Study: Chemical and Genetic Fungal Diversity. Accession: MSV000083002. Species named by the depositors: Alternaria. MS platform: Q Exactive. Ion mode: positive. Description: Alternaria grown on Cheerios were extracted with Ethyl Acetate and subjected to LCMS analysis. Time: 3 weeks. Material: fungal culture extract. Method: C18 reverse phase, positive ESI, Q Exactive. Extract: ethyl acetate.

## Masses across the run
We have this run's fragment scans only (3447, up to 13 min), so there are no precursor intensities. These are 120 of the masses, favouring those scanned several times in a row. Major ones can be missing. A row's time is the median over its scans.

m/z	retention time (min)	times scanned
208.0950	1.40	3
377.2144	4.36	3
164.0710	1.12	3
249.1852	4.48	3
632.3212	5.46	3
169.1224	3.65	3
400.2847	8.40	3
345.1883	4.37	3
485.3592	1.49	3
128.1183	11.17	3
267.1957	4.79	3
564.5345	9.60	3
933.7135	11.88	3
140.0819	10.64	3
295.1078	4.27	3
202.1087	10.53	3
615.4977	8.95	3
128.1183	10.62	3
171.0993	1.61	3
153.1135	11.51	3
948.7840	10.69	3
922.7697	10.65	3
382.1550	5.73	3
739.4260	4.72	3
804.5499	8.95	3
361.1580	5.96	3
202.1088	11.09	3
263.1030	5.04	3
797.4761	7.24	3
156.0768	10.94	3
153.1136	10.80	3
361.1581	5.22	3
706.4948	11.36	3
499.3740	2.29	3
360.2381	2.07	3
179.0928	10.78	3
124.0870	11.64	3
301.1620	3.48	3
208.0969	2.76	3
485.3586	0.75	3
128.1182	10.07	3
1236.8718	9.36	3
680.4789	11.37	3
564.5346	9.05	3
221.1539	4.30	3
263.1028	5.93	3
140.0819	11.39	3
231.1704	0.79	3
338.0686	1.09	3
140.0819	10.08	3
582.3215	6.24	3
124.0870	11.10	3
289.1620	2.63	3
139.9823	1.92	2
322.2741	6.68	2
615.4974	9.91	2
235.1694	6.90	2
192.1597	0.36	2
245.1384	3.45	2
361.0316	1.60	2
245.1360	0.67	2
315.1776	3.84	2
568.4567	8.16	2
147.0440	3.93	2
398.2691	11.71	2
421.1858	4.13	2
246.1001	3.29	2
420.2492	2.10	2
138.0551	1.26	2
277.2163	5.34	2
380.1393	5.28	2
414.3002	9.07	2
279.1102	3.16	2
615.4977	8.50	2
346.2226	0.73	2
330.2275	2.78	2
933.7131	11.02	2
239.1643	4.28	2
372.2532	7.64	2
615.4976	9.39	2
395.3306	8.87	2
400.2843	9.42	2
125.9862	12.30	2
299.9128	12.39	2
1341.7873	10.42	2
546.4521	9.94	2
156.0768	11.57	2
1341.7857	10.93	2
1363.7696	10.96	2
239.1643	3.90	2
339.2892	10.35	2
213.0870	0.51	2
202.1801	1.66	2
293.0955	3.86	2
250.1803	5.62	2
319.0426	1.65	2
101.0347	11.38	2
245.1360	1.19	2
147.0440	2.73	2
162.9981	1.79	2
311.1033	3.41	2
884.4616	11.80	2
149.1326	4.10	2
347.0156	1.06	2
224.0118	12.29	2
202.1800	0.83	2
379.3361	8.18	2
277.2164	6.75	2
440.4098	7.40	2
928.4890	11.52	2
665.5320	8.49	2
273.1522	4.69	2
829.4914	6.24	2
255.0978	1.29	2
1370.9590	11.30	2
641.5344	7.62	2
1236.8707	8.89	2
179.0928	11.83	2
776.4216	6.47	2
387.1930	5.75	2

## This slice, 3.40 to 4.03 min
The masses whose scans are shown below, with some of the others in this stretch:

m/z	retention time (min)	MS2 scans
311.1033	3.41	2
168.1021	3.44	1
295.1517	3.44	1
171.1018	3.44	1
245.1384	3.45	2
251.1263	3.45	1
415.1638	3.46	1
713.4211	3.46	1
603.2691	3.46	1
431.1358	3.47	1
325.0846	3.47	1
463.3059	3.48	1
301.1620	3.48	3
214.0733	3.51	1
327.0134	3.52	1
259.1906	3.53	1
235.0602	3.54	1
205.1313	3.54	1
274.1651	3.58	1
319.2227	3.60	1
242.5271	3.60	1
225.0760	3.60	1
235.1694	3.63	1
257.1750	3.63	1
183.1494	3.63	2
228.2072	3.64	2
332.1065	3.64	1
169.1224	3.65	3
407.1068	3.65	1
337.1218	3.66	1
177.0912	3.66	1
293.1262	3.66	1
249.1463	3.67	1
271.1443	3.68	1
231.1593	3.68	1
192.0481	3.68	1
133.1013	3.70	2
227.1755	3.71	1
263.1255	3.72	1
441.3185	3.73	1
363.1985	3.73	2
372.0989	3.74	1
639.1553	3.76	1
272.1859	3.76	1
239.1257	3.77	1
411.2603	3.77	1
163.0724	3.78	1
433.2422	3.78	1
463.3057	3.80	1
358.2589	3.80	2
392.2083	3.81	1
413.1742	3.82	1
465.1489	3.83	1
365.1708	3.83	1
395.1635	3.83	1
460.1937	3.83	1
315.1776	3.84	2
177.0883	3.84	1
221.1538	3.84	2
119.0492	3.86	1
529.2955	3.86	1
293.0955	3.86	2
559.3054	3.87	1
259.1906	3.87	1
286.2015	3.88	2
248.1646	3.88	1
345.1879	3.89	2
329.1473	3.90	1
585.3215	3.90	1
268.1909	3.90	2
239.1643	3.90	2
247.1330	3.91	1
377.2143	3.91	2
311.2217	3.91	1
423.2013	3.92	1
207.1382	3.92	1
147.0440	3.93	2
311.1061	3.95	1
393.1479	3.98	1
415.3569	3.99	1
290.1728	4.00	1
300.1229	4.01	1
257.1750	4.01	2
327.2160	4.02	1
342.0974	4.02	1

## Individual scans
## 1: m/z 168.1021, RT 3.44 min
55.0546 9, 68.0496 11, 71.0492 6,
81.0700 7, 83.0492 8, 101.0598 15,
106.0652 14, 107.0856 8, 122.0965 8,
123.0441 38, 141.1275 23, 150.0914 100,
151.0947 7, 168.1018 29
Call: C9H14NO2+; most likely C9H13NO2 as [M+H]+. No structure assigned. (p = 0.99).
Fragment ions:
- m/z 168.1018 C9H14NO2+ precursor
- m/z 150.0914 C9H12NO+
- m/z 123.0441 C7H7O2+
- m/z 122.0965 C8H12N+
- m/z 107.0856 C8H11+
- m/z 106.0652 C7H8N+
- m/z 101.0598 C5H9O2+
- m/z 83.0492 C5H7O+
- m/z 81.0700 C6H9+
- m/z 71.0492 C4H7O+
- m/z 68.0496 C4H6N+
- m/z 55.0546 C4H7+
Chance of each structure for C9H13NO2 [M+H]+:
- 5-pyrrol-1-ylpentanoic acid, O=C(O)CCCCn1cccc1 (0.26)
- 3-methyl-4-(1H-pyrrol-2-yl)butanoic acid, CC(CC(=O)O)Cc1ccc[nH]1 (0.04)
- other (0.70)

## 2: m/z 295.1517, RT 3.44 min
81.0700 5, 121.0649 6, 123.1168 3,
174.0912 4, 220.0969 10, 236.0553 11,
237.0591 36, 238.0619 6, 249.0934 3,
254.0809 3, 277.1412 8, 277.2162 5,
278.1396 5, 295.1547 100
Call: Precursor loses H2O to 277.1412. Small ions: 123.1168 C9H15+, 81.0700 C6H9+.

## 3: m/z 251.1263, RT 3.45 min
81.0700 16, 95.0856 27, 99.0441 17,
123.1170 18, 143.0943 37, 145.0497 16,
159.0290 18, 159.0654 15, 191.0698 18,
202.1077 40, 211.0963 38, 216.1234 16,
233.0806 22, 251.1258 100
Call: Small ions: 159.0654 C7H11O4+, 145.0497 C6H9O4+, 123.1170 C9H15+, 99.0441 C5H7O2+, 95.0856 C7H11+, 81.0700 C6H9+.

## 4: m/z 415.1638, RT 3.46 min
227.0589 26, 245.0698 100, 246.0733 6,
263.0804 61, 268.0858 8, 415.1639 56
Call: No confident match or formula.

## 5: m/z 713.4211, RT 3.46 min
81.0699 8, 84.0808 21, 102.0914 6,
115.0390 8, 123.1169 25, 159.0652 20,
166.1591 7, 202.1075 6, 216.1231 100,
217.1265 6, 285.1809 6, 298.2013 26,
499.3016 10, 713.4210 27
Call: Best ion formula, uncertain: C36H61N2O12+. (p = 0.67).
Fragment ions:
- m/z 713.4210 C36H61N2O12+ precursor
- m/z 499.3016 C25H43N2O8+
- m/z 298.2013 C16H28NO4+
- m/z 285.1809 C14H25N2O4+
- m/z 216.1231 C10H18NO4+
- m/z 202.1075 C9H16NO4+
- m/z 166.1591 C11H20N+
- m/z 159.0652 C7H11O4+
- m/z 123.1169 C9H15+
- m/z 115.0390 C5H7O3+
- m/z 102.0914 C5H12NO+
- m/z 84.0808 C5H10N+
- m/z 81.0699 C6H9+

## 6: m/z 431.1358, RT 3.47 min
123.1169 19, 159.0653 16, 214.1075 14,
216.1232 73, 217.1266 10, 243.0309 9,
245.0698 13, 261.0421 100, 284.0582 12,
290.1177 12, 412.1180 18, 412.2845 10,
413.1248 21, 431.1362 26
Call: Precursor loses H2O to 413.1248, C2H8NO4P to 290.1177. Small ions: 159.0653 C7H11O4+, 123.1169 C9H15+.

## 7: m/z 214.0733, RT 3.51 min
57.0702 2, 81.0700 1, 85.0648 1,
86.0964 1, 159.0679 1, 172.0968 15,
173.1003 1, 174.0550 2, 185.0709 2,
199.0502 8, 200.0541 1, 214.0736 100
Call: Small ions: 86.0964 C5H12N+, 85.0648 C5H9O+, 57.0702 C4H9+.

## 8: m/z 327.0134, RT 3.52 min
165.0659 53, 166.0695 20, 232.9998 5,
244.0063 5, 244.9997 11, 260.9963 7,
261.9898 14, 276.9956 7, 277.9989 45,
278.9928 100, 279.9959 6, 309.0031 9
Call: Reads as metal adduct ion. (p = 0.52)

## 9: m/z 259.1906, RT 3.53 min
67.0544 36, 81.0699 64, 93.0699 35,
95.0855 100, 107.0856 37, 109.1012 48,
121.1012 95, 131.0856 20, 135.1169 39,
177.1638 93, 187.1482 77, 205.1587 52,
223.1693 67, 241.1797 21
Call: C14H27O4+; most likely C14H26O4 as [M+H]+. No structure assigned. (p = 0.90).
Fragment ions:
- m/z 241.1797 C14H25O3+
- m/z 223.1693 C14H23O2+
- m/z 205.1587 C14H21O+
- m/z 187.1482 C14H19+
- m/z 177.1638 C13H21+
- m/z 135.1169 C10H15+
- m/z 131.0856 C10H11+
- m/z 121.1012 C9H13+
- m/z 109.1012 C8H13+
- m/z 107.0856 C8H11+
- m/z 95.0855 C7H11+
- m/z 93.0699 C7H9+
- m/z 81.0699 C6H9+
- m/z 67.0544 C5H7+

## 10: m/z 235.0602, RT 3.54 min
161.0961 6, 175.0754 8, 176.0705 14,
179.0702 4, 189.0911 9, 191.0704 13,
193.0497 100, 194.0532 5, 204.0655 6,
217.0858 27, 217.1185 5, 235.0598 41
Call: Best ion formula, uncertain: C12H11O5+. (p = 0.51).
Fragment ions:
- m/z 235.0598 C12H11O5+ precursor
- m/z 193.0497 C10H9O4+
- m/z 191.0704 C11H11O3+
- m/z 179.0702 C10H11O3+

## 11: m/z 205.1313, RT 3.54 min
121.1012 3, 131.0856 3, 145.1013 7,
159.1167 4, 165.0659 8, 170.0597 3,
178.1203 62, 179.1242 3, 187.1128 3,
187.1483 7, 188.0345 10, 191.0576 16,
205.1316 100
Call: Best ion formula, uncertain: C10H18N2NaO+. This scan alone may not settle the call. (p = 0.83).
Fragment ions:
- m/z 205.1316 C10H18N2NaO+ precursor
- m/z 178.1203 C9H17NNaO+
- m/z 131.0856 C10H11+
- m/z 121.1012 C9H13+

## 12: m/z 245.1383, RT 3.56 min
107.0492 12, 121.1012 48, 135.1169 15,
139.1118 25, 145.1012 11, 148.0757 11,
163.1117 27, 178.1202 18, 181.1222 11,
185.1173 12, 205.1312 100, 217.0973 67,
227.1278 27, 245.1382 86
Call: C12H21O5+; most likely C12H20O5 as [M+H]+. No structure assigned. (p = 0.83).
Fragment ions:
- m/z 245.1382 C12H21O5+ precursor
- m/z 227.1278 C12H19O4+
- m/z 185.1173 C10H17O3+
- m/z 181.1222 C11H17O2+
- m/z 163.1117 C11H15O+
- m/z 145.1012 C11H13+
- m/z 139.1118 C9H15O+
- m/z 135.1169 C10H15+
- m/z 121.1012 C9H13+
- m/z 107.0492 C7H7O+

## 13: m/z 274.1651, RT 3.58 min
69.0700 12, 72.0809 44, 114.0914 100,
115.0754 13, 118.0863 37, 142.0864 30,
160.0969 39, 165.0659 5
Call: C13H24NO5+; most likely C13H23NO5 as [M+H]+. No structure assigned. (p = 0.99). Likely class: Carboxylic acids and derivatives.
Fragment ions:
- m/z 160.0969 C7H14NO3+
- m/z 142.0864 C7H12NO2+
- m/z 118.0863 C5H12NO2+
- m/z 115.0754 C6H11O2+
- m/z 114.0914 C6H12NO+
- m/z 72.0809 C4H10N+
- m/z 69.0700 C5H9+

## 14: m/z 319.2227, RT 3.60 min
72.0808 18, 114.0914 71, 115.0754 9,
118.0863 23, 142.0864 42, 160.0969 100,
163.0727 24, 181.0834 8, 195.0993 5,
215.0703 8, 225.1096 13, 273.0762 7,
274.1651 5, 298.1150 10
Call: C15H31N2O5+; most likely C15H27NO5 as [M+NH4]+. No structure assigned. (p = 0.93).
Fragment ions:
- m/z 274.1651 C13H24NO5+
- m/z 160.0969 C7H14NO3+
- m/z 142.0864 C7H12NO2+
- m/z 118.0863 C5H12NO2+
- m/z 115.0754 C6H11O2+
- m/z 114.0914 C6H12NO+
- m/z 72.0808 C4H10N+

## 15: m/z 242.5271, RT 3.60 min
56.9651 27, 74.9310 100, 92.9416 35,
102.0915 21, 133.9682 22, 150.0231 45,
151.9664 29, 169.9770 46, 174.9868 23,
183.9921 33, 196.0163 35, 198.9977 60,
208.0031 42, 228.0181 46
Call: No annotation.

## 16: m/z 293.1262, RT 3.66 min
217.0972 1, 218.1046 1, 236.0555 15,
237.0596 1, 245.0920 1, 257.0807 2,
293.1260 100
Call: [M+Na]+ of C16H18N2O2; best candidate, uncertain: Quinolactacin A, CCC(C)C1N=C(O)c2c1n(C)c1ccccc1c2=O. (p = 0.58).
Fragment ions:
- m/z 293.1260 C16H18N2NaO2+ precursor
- m/z 236.0555 C12H9N2NaO2+•
- m/z 217.0972 C12H13N2O2+
Chance of each structure for C16H18N2O2 [M+Na]+:
- Quinolactacin A, CCC(C)C1N=C(O)c2c1n(C)c1ccccc1c2=O (0.58)
- Quinolactacin E, CC(C)CC1NC(=O)c2c1n(C)c1ccccc1c2=O (0.09)
- other (0.33)

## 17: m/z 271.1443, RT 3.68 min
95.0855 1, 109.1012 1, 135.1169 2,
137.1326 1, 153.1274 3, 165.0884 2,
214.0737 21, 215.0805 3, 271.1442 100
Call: Elutes with scan 16, and together they fit one molecule, C16H18N2O2, as [M+Na]+ there and [M+H]+ here. So this ion is probably C16H19N2O2+.
Fragment ions:
- m/z 271.1442 C16H19N2O2+ precursor
- m/z 214.0737 C12H10N2O2+•
- m/z 135.1169 C10H15+
- m/z 109.1012 C8H13+
- m/z 95.0855 C7H11+
Chance of each structure for C16H18N2O2 [M+H]+:
- Quinolactacin A, CCC(C)C1N=C(O)c2c1n(C)c1ccccc1c2=O (0.43)
- Quinocitrinine B, CCC(C)C1NC(=O)c2cc3ccc(=O)cc-3n(C)c21 (0.23)
- Quinolactacin E, CC(C)CC1NC(=O)c2c1n(C)c1ccccc1c2=O (0.03)
- other (0.31)

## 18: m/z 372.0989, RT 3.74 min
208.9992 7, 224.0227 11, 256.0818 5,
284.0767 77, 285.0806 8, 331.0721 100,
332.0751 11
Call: Ranked ion formulas (unconfirmed): C16H17F3N3O2S+, score 0.80; C16H19N3NaO4S+, score 0.13. Top candidate: [M+H]+ of C16H16F3N3O2S. Under C16H17F3N3O2S+: peaks explained: 331.0721 C14H14F3N2O2S+, 208.9992 C6H4F3N2OS+.

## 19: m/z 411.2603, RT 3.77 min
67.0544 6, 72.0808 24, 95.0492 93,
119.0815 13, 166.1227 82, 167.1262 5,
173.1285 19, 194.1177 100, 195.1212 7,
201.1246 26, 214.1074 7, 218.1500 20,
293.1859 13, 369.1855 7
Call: C20H35N4O5+; most likely C20H34N4O5 as [M+H]+. No structure assigned. (p = 0.85).
Fragment ions:
- m/z 293.1859 C16H25N2O3+
- m/z 218.1500 C9H20N3O3+
- m/z 214.1074 C10H16NO4+
- m/z 194.1177 C11H16NO2+
- m/z 173.1285 C8H17N2O2+
- m/z 166.1227 C10H16NO+
- m/z 119.0815 C4H11N2O2+
- m/z 95.0492 C6H7O+
- m/z 72.0808 C4H10N+
- m/z 67.0544 C5H7+

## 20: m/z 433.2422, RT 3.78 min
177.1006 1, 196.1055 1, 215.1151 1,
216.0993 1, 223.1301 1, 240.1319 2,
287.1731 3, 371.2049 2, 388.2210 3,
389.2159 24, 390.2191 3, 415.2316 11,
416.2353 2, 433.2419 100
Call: Elutes with scan 19, and together they fit one molecule, C20H34N4O5, as [M+H]+ there and [M+Na]+ here. The ion is then C20H34N4NaO5+.
Fragment ions:
- m/z 433.2419 C20H34N4NaO5+ precursor
- m/z 415.2316 C20H32N4NaO4+
- m/z 389.2159 C18H30N4NaO4+
- m/z 388.2210 C19H31N3NaO4+
- m/z 371.2049 C18H28N4NaO3+
- m/z 287.1731 C15H24N2NaO2+
- m/z 240.1319 C9H19N3NaO3+
- m/z 223.1301 C11H20NaO3+
- m/z 216.0993 C11H15NNaO2+
- m/z 215.1151 C11H16N2NaO+
- m/z 196.1055 C7H15N3NaO2+
- m/z 177.1006 C8H14N2NaO+

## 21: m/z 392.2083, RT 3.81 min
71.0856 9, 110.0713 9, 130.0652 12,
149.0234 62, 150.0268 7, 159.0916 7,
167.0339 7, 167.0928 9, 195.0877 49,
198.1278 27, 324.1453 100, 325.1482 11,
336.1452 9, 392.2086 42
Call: Tentatively Roquefortine D, C=CC(C)(C)C12CC3C(=O)NC(Cc4cnc[nH]4)C(=O)N3C1Nc1ccccc12 or a related isomer (C22H25N5O2, [M+H]+). (p = 0.56). Likely class: Indoles and derivatives.
Fragment ions:
- m/z 392.2086 C22H26N5O2+ precursor
- m/z 336.1452 C18H18N5O2+
- m/z 324.1453 C17H18N5O2+
- m/z 198.1278 C14H16N+
- m/z 195.0877 C8H11N4O2+
- m/z 167.0928 C7H11N4O+
- m/z 159.0916 C10H11N2+
- m/z 130.0652 C9H8N+
- m/z 110.0713 C5H8N3+
- m/z 71.0856 C5H11+

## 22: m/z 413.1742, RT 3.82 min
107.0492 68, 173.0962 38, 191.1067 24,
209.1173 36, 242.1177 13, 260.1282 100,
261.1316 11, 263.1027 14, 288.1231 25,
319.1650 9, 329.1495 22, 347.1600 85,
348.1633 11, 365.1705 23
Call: C19H29N2O6S+; most likely C19H28N2O6S as [M+H]+. No structure assigned. (p = 0.99).
Fragment ions:
- m/z 365.1705 C18H25N2O6+
- m/z 347.1600 C18H23N2O5+
- m/z 329.1495 C18H21N2O4+
- m/z 319.1650 C17H23N2O4+
- m/z 288.1231 C16H18NO4+
- m/z 263.1027 C13H15N2O4+
- m/z 260.1282 C15H18NO3+
- m/z 242.1177 C15H16NO2+
- m/z 209.1173 C12H17O3+
- m/z 191.1067 C12H15O2+
- m/z 173.0962 C12H13O+
- m/z 107.0492 C7H7O+

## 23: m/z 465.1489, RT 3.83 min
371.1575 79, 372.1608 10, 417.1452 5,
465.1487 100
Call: Tentatively Bilain B, CSC1C(=O)N(C)C(Cc2ccc(OCC(O)C(C)(C)O)cc2)(SC)C(=O)N1C or a related isomer (C20H30N2O5S2, [M+Na]+). (p = 0.51). Likely class: Carboxylic acids and derivatives.
Fragment ions:
- m/z 465.1487 C20H30N2NaO5S2+ precursor
- m/z 417.1452 C19H26N2NaO5S+
- m/z 371.1575 C18H24N2NaO5+
Chance of each structure for C20H30N2O5S2 [M+Na]+:
- Bilain B, CSC1C(=O)N(C)C(Cc2ccc(OCC(O)C(C)(C)O)cc2)(SC)C(=O)N1C (0.24)
- other (0.76)

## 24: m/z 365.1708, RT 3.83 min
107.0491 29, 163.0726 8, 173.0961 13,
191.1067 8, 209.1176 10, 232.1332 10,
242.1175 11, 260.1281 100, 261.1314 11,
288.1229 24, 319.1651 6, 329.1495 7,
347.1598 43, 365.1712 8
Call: Ion formula C18H25N2O6+; adduct and structure open. (p = 1.00). Likely class: Carboxylic acids and derivatives.
Fragment ions:
- m/z 365.1712 C18H25N2O6+ precursor
- m/z 347.1598 C18H23N2O5+
- m/z 329.1495 C18H21N2O4+
- m/z 319.1651 C17H23N2O4+
- m/z 288.1229 C16H18NO4+
- m/z 260.1281 C15H18NO3+
- m/z 242.1175 C15H16NO2+
- m/z 232.1332 C14H18NO2+
- m/z 209.1176 C12H17O3+
- m/z 191.1067 C12H15O2+
- m/z 173.0961 C12H13O+
- m/z 107.0491 C7H7O+

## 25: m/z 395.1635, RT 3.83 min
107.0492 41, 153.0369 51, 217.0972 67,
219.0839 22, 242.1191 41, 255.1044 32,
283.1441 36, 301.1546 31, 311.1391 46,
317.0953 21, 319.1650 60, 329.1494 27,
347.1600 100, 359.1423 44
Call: C19H27N2O5S+; most likely C19H26N2O5S as [M+H]+. No structure assigned. (p = 0.95).
Fragment ions:
- m/z 359.1423 C19H23N2O3S+
- m/z 347.1600 C18H23N2O5+
- m/z 329.1494 C18H21N2O4+
- m/z 319.1650 C17H23N2O4+
- m/z 317.0953 C16H17N2O3S+
- m/z 311.1391 C18H19N2O3+
- m/z 301.1546 C17H21N2O3+
- m/z 283.1441 C17H19N2O2+
- m/z 255.1044 C13H19O3S+
- m/z 219.0839 C13H15OS+
- m/z 217.0972 C12H13N2O2+
- m/z 153.0369 C8H9OS+
- m/z 107.0492 C7H7O+

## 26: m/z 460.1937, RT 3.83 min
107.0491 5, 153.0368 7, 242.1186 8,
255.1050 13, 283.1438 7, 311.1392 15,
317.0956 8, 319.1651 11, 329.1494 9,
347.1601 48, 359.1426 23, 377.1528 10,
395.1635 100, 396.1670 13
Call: Elutes with scan 23, and the two masses fit one molecule, C20H30N2O5S2, as [M+Na]+ there and [M+NH4]+ here. So this ion is probably C20H34N3O5S2+.
Fragment ions:
- m/z 395.1635 C19H27N2O5S+
- m/z 377.1528 C19H25N2O4S+
- m/z 359.1426 C19H23N2O3S+
- m/z 347.1601 C19H27N2S2+
- m/z 319.1651 C17H23N2O4+
- m/z 283.1438 C17H19N2O2+
- m/z 255.1050 C13H19O3S+
- m/z 242.1186 C15H16NO2+
- m/z 153.0368 C8H9OS+
- m/z 107.0491 C7H7O+

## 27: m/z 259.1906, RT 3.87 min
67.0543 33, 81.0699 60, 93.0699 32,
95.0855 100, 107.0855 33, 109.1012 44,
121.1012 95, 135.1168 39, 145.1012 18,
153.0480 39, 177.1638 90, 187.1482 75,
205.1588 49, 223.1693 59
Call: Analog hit: 8-hydroxy-8-(3-octyloxiran-2-yl)octanoic acid | CCCCCCCCC1OC1C(O)CCCCCCC(=O)O | [M+H]+ | delta -56.0626 | -C4H8. Formula C14H26O4, [M+H]+. Treat the relationship as a lead only.
Fragment ions:
- m/z 223.1693 C14H23O2+
- m/z 205.1588 C14H21O+
- m/z 187.1482 C14H19+
- m/z 177.1638 C13H21+
- m/z 135.1168 C10H15+
- m/z 121.1012 C9H13+
- m/z 109.1012 C8H13+
- m/z 107.0855 C8H11+
- m/z 95.0855 C7H11+
- m/z 93.0699 C7H9+
- m/z 81.0699 C6H9+
- m/z 67.0543 C5H7+

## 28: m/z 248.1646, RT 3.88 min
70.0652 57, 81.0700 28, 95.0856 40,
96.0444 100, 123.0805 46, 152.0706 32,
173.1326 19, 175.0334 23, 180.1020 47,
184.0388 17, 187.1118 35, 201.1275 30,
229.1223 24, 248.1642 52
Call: C15H22NO2+; most likely C15H21NO2 as [M+H]+. No structure assigned. (p = 0.84).
Fragment ions:
- m/z 248.1642 C15H22NO2+ precursor
- m/z 201.1275 C14H17O+
- m/z 187.1118 C13H15O+
- m/z 180.1020 C10H14NO2+
- m/z 173.1326 C13H17+
- m/z 152.0706 C8H10NO2+
- m/z 123.0805 C8H11O+
- m/z 96.0444 C5H6NO+
- m/z 95.0856 C7H11+
- m/z 81.0700 C6H9+
- m/z 70.0652 C4H8N+

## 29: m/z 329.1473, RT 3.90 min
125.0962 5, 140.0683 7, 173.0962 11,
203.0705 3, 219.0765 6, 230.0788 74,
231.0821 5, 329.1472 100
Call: Formula C16H22N2O4, ion [M+Na]+. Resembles acetyl-phenylalanylvaline (CC(=O)NC(Cc1ccccc1)C(=O)NC(C(=O)O)C(C)C) but not peak for peak; possibly an isomer.
Fragment ions:
- m/z 329.1472 C16H22N2NaO4+ precursor
- m/z 230.0788 C11H13NNaO3+
- m/z 140.0683 C5H11NNaO2+

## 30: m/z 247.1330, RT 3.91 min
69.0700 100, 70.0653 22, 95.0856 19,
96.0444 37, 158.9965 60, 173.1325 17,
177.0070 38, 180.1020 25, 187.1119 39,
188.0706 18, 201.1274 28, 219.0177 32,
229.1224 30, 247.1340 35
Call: Precursor loses H2O to 229.1224, CH2O2 to 201.1274, C2H4O2 to 187.1119, C2H2O3 to 173.1325. Small ions: 173.1325 C13H17+, 96.0444 C5H6NO+, 95.0856 C7H11+, 70.0653 C4H8N+, 69.0700 C5H9+. Possible markers: 70.0653 (proline immonium).

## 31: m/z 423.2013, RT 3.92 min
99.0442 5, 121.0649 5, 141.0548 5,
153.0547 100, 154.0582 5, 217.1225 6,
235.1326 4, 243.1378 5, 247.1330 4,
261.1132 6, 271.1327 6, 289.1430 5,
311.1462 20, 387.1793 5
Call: C22H31O8+; most likely C22H30O8 as [M+H]+. No structure assigned. (p = 0.97).
Fragment ions:
- m/z 387.1793 C22H27O6+
- m/z 289.1430 C17H21O4+
- m/z 271.1327 C17H19O3+
- m/z 261.1132 C15H17O4+
- m/z 247.1330 C15H19O3+
- m/z 243.1378 C16H19O2+
- m/z 235.1326 C14H19O3+
- m/z 217.1225 C14H17O2+
- m/z 153.0547 C8H9O3+
- m/z 141.0548 C7H9O3+
- m/z 121.0649 C8H9O+
- m/z 99.0442 C5H7O2+

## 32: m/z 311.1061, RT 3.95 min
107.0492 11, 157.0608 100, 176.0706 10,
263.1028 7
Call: Best ion formula, uncertain: C14H19N2O4S+. (p = 0.61).
Fragment ions:
- m/z 263.1028 C13H15N2O4+
- m/z 176.0706 C10H10NO2+
- m/z 157.0608 C6H9N2O3+
- m/z 107.0492 C7H7O+

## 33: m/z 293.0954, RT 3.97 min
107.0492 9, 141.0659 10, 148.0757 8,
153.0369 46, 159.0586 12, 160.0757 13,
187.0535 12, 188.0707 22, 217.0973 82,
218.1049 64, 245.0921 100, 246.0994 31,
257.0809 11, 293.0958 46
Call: C14H17N2O3S+; most likely C14H16N2O3S as [M+H]+. No structure assigned. (p = 1.00).
Fragment ions:
- m/z 293.0958 C14H17N2O3S+ precursor
- m/z 246.0994 C13H14N2O3+•
- m/z 245.0921 C13H13N2O3+
- m/z 218.1049 C12H14N2O2+•
- m/z 217.0973 C12H13N2O2+
- m/z 188.0707 C11H10NO2+
- m/z 187.0535 C7H11N2O2S+
- m/z 160.0757 C10H10NO+
- m/z 159.0586 C6H11N2OS+
- m/z 153.0369 C8H9OS+
- m/z 148.0757 C9H10NO+
- m/z 141.0659 C6H9N2O2+
- m/z 107.0492 C7H7O+
Chance of each structure for C14H16N2O3S [M+H]+:
- CSC1C(=O)N(C)C(=Cc2ccc(O)cc2)C(=O)N1C (in silico) (0.15)
- other (0.85)

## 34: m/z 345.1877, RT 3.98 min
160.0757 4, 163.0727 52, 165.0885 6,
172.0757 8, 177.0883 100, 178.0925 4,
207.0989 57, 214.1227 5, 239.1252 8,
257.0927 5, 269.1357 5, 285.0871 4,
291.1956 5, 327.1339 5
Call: Best ion formula, uncertain: C13H25N6O5+. Another ion of the same compound would help confirm this. (p = 0.86).
Fragment ions:
- m/z 269.1357 C10H17N6O3+
- m/z 239.1252 C9H15N6O2+
- m/z 177.0883 C7H9N6+
- m/z 165.0885 C6H9N6+
- m/z 163.0727 C6H7N6+
- m/z 160.0757 C10H10NO+

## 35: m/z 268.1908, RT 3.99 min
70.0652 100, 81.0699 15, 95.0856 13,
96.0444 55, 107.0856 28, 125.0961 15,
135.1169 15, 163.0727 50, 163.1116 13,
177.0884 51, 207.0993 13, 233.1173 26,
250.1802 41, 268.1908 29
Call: C15H26NO3+; most likely C15H25NO3 as [M+H]+. No structure assigned. (p = 0.89).
Fragment ions:
- m/z 268.1908 C15H26NO3+ precursor
- m/z 250.1802 C15H24NO2+
- m/z 163.1116 C11H15O+
- m/z 135.1169 C10H15+
- m/z 125.0961 C8H13O+
- m/z 107.0856 C8H11+
- m/z 96.0444 C5H6NO+
- m/z 95.0856 C7H11+
- m/z 81.0699 C6H9+
- m/z 70.0652 C4H8N+

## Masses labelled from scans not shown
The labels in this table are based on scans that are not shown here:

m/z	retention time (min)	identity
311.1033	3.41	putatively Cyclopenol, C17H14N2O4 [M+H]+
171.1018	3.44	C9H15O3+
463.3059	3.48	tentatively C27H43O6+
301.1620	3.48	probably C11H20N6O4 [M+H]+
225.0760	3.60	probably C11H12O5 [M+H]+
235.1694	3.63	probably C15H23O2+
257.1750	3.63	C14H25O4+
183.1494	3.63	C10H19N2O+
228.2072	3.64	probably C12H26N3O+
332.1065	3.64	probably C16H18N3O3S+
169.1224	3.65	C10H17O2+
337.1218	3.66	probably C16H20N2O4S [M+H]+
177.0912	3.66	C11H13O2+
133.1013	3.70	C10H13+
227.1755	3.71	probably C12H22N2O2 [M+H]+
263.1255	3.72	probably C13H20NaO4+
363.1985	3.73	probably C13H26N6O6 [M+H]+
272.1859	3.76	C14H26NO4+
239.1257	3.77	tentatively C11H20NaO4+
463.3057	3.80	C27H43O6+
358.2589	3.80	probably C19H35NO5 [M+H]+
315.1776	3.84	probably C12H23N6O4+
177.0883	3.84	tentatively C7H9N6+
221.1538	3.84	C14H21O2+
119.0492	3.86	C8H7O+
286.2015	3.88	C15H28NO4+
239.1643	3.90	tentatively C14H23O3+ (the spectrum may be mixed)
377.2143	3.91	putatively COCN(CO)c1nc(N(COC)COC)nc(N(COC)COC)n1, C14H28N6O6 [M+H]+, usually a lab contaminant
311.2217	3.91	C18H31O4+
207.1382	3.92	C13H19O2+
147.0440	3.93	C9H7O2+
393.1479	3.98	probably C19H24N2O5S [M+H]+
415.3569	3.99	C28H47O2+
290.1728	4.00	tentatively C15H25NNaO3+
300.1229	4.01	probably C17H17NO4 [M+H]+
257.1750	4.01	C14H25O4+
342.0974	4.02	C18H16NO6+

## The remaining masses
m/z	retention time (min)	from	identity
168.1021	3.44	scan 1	probably C9H13NO2 [M+H]+
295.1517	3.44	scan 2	unlabelled
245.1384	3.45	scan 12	probably C12H20O5 [M+H]+
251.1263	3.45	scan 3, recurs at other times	unlabelled (perhaps background, or a peak's tail)
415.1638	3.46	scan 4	unlabelled
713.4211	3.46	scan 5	tentatively C36H61N2O12+
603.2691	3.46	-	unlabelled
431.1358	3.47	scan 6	unlabelled
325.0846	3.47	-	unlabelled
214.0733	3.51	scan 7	unlabelled
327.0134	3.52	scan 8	probably a metal adduct ion
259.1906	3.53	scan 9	probably C14H26O4 [M+H]+
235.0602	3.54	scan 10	tentatively C12H11O5+
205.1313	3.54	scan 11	tentatively C10H18N2NaO+
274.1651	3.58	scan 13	probably C13H23NO5 [M+H]+
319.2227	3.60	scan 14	probably C15H27NO5 [M+NH4]+
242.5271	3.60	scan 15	unlabelled
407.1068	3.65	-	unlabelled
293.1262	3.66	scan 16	tentatively Quinolactacin A, C16H18N2O2 [M+Na]+
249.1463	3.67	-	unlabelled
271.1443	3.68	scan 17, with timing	probably [M+H]+ of the molecule that gives 293.1262 (tentatively Quinolactacin A)
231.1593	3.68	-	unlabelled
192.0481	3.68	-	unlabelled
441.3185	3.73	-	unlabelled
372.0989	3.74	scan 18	unlabelled
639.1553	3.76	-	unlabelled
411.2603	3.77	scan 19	probably C20H34N4O5 [M+H]+
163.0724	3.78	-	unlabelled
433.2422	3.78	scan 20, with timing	probably [M+Na]+ of the molecule that gives 411.2603 (C20H34N4O5)
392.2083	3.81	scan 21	tentatively Roquefortine D or an isomer, C22H25N5O2 [M+H]+
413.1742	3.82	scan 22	probably C19H28N2O6S [M+H]+
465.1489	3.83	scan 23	tentatively Bilain B or an isomer, C20H30N2O5S2 [M+Na]+
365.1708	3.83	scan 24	C18H25N2O6+
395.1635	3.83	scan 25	probably C19H26N2O5S [M+H]+
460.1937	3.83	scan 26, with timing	probably [M+NH4]+ of the molecule that gives 465.1489 (tentatively Bilain B or an isomer)
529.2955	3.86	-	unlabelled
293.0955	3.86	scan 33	probably C14H16N2O3S [M+H]+
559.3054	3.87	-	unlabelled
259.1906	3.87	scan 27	probably C14H26O4 [M+H]+
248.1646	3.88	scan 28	probably C15H21NO2 [M+H]+
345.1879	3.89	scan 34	tentatively C13H25N6O5+
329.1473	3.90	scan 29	tentatively acetyl-phenylalanylvaline or an isomer, C16H22N2O4 [M+Na]+
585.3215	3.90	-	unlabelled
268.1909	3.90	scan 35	probably C15H25NO3 [M+H]+
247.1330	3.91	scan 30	unlabelled
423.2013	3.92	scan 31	probably C22H30O8 [M+H]+
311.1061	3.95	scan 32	tentatively C14H19N2O4S+
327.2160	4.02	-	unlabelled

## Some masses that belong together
- At 3.66 min, 2 masses probably come from one molecule, tentatively Quinolactacin A (C16H18N2O2): 293.1262 [M+Na]+ and 271.1443 [M+H]+.
- At 3.77 min, 2 masses probably come from one molecule, C20H34N4O5: 411.2603 [M+H]+ and 433.2422 [M+Na]+.
- At 3.83 min, 2 masses probably come from one molecule, tentatively Bilain B or an isomer (C20H30N2O5S2): 465.1489 [M+Na]+ and 460.1937 [M+NH4]+.